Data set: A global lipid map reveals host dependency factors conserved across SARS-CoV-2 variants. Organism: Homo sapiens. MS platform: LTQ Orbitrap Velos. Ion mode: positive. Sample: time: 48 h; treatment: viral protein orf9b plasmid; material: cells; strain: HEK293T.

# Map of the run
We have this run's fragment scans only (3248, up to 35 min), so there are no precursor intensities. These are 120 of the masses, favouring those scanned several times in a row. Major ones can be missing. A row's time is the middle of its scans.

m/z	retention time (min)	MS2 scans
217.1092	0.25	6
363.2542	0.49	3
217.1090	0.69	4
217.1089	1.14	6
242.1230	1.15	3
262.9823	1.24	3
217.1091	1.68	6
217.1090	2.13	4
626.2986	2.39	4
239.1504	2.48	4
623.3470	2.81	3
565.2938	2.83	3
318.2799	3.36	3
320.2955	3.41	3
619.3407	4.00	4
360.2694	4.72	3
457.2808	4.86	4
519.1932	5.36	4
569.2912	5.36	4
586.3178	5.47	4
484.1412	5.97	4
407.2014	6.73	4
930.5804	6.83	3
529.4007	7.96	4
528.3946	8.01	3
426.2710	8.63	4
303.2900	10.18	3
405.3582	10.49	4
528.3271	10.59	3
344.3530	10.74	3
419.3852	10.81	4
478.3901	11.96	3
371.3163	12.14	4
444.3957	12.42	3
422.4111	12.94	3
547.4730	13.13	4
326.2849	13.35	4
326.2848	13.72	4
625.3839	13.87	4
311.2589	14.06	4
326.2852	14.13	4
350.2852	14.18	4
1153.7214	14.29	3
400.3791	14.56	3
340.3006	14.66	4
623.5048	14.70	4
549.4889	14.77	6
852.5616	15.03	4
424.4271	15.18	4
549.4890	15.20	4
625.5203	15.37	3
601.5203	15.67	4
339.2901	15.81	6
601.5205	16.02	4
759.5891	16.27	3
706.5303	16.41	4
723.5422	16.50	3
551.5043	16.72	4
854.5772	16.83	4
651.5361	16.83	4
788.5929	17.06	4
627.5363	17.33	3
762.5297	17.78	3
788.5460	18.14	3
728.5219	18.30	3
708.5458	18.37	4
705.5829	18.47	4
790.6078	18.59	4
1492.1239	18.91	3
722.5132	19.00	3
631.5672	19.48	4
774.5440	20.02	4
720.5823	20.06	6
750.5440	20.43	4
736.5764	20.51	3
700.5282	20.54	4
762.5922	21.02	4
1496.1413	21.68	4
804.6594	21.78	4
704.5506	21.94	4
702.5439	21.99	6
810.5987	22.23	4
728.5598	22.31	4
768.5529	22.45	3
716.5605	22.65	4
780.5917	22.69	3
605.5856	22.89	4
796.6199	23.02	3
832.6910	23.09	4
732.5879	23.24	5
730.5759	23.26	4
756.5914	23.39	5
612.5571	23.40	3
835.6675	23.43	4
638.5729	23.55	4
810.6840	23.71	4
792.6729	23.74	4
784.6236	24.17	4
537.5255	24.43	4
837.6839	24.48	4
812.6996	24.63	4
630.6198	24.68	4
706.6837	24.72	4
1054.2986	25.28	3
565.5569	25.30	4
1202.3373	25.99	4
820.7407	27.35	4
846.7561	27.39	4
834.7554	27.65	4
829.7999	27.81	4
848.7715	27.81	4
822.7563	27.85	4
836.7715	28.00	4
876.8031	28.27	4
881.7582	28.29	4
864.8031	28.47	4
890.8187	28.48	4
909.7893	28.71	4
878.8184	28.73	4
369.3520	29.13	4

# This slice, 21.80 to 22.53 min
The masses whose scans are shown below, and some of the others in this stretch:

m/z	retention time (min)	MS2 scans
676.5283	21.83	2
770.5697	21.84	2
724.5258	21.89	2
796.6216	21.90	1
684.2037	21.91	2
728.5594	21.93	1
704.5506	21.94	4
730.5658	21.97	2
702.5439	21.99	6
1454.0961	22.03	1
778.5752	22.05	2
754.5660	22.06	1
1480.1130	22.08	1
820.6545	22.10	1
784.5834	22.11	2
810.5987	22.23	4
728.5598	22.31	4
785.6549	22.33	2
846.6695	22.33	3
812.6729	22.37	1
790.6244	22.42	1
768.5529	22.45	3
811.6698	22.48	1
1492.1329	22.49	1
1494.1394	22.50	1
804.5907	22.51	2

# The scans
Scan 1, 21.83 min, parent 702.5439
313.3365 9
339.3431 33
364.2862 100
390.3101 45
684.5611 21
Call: Likely the lipid PE O-34:2 (C39H76NO7P, [M+H]+). A better scan would help confirm this. Confidence 0.73.
Peaks: 364.2862 C22H38NO3+

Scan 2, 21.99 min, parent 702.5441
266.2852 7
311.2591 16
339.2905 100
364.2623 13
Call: C39H77NO7P+; most likely C39H76NO7P as [M+H]+. No structure assigned. Confidence 0.99.
Peaks: 266.2852 C18H36N+ | 311.2591 C19H35O3+ | 339.2905 C21H39O3+ | 364.2623 C18H39NO4P+

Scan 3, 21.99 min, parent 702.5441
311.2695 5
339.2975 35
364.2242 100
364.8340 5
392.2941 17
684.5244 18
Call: Ion formula C39H77NO7P+; adduct and structure open. Confidence 0.92. Likely class: Glycerophospholipids.
Peaks: 364.2242 C17H35NO5P+ | 392.2941 C20H43NO4P+

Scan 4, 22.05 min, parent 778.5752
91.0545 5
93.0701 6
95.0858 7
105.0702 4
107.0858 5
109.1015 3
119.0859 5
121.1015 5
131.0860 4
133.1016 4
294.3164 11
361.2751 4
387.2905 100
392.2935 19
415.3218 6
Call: Ion formula C45H81NO7P+; adduct and structure open. Confidence 1.00. Likely class: Glycerophospholipids.
Peaks: 91.0545 C7H7+ | 93.0701 C7H9+ | 95.0858 C7H11+ | 107.0858 C8H11+ | 119.0859 C9H11+ | 121.1015 C9H13+ | 294.3164 C20H40N+ | 361.2751 C23H37O3+ | 387.2905 C25H39O3+ | 392.2935 C20H43NO4P+ | 415.3218 C27H43O3+

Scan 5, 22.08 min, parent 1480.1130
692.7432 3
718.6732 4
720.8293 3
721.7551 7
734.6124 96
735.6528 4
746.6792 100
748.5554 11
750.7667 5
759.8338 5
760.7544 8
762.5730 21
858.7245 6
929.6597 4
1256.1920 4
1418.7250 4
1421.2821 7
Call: Tentative composition C84H157N2O14P2+. This ion alone may not settle the call. Much of the strong signal is not assigned to this ion.

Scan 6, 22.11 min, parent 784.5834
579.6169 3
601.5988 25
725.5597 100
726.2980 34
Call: Tentative composition C42H84NNaO8P+. A better scan would help confirm this. Much of the strong signal is not assigned to this ion.

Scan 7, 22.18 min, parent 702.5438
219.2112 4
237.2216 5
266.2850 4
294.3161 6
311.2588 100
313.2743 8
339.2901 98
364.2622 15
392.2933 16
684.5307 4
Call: C39H77NO7P+; most likely C39H76NO7P as [M+H]+. No structure assigned. Confidence 0.97. Likely class: Glycerophospholipids.
Peaks: 219.2112 C16H27+ | 237.2216 C16H29O+ | 266.2850 C18H36N+ | 294.3161 C20H40N+ | 311.2588 C19H35O3+ | 313.2743 C19H37O3+ | 339.2901 C21H39O3+ | 364.2622 C18H39NO4P+ | 392.2933 C20H43NO4P+

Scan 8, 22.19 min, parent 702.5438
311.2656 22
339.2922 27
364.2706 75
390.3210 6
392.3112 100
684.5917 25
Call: Tentative composition C39H77NO7P+. A better scan would help confirm this.

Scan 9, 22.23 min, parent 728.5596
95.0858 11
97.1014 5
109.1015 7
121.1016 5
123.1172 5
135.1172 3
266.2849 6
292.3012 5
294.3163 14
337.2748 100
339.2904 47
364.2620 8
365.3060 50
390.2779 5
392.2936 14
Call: C41H79NO7P+; most likely C41H78NO7P as [M+H]+. No structure assigned. Confidence 0.99.
Peaks: 95.0858 C7H11+ | 97.1014 C7H13+ | 109.1015 C8H13+ | 121.1016 C9H13+ | 123.1172 C9H15+ | 266.2849 C18H36N+ | 292.3012 C20H38N+ | 294.3163 C20H40N+ | 337.2748 C21H37O3+ | 339.2904 C21H39O3+ | 364.2620 C18H39NO4P+ | 365.3060 C23H41O3+ | 390.2779 C20H41NO4P+ | 392.2936 C20H43NO4P+

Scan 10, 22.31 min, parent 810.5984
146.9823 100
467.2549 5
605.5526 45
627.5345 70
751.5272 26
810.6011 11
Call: Tentative composition C44H86NNaO8P+. A better scan would help confirm this. Confidence 0.87.
Peaks: 146.9823 C2H5NaO4P+ | 467.2549 C23H41NaO6P+ | 605.5526 C39H73O4+ | 751.5272 C41H77NaO8P+ (C3H9N lost) | 810.6011 precursor

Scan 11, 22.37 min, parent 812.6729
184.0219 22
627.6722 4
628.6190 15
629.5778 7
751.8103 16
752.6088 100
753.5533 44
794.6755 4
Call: A weak lead: SM 42:3;O2, C47H91N2O6P, [M+H]+. The selected precursor is its M+1 isotope peak. Confidence 0.63.

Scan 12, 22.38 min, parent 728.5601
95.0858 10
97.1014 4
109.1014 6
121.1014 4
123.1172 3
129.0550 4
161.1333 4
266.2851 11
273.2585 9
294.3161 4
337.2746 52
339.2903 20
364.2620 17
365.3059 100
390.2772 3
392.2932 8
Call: C41H79NO7P+; most likely C41H78NO7P as [M+H]+. No structure assigned. Confidence 1.00. Likely class: Glycerophospholipids.
Peaks: 95.0858 C7H11+ | 97.1014 C7H13+ | 109.1014 C8H13+ | 129.0550 C6H9O3+ | 266.2851 C18H36N+ | 273.2585 C20H33+ | 337.2746 C21H37O3+ | 339.2903 C21H39O3+ | 364.2620 C18H39NO4P+ | 365.3059 C23H41O3+ | 392.2932 C20H43NO4P+

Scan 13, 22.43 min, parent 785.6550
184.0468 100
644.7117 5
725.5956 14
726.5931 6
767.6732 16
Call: Tentative composition C45H90N2O6P+.

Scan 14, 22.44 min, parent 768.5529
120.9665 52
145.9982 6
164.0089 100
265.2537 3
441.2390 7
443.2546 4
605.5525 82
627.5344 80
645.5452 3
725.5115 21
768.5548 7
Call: Lipid PE 36:1 (C41H80NO8P, [M+Na]+); chains and positions are not fixed. Confidence 0.97.
Peaks: 145.9982 C2H6NNaO3P+ | 164.0089 C2H8NNaO4P+ | 441.2390 C21H39NaO6P+ | 605.5525 C39H73O4+ | 627.5344 C39H72NaO4+ | 725.5115 C39H75NaO8P+ (C2H5N lost) | 768.5548 precursor

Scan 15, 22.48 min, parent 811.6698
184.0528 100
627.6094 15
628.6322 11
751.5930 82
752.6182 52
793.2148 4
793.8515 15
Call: A weak lead: SM 42:3;O2, C47H91N2O6P, [M+H]+. A better scan would help confirm this. Confidence 0.69.
Peaks: 627.6094 C43H79O2+ | 752.6182 C44H85N2O5P+•

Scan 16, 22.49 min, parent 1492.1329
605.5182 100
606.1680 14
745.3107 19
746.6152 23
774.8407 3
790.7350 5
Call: Tentative composition C82H161N2O16P2+. This ion alone may not settle the call. Much of the strong signal is not assigned to this ion.

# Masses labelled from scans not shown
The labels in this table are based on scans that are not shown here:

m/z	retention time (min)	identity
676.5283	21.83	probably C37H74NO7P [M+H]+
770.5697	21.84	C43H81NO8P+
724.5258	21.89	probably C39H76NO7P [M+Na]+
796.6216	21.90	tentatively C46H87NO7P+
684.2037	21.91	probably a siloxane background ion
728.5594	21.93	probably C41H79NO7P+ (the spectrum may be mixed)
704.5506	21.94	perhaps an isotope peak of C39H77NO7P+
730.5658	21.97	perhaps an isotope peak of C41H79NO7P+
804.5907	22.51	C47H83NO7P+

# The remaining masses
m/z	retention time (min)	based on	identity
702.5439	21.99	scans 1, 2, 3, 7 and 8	likely PE O-34:2, C39H76NO7P [M+H]+
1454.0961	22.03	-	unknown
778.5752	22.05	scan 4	C45H81NO7P+
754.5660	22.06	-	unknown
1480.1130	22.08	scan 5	tentatively C84H157N2O14P2+ (the spectrum may be mixed)
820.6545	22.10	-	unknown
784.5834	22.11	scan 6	tentatively C42H84NNaO8P+ (the spectrum may be mixed)
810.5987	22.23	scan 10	tentatively C44H86NNaO8P+
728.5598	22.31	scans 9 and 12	probably C41H78NO7P [M+H]+
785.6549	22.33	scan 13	tentatively C45H90N2O6P+
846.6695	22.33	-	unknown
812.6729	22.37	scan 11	perhaps an isotope peak of C47H92N2O6P+
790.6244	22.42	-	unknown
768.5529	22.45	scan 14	PE 36:1, C41H80NO8P [M+Na]+
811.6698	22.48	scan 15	tentatively SM 42:3;O2, C47H91N2O6P [M+H]+
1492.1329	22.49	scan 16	tentatively C82H161N2O16P2+ (the spectrum may be mixed)
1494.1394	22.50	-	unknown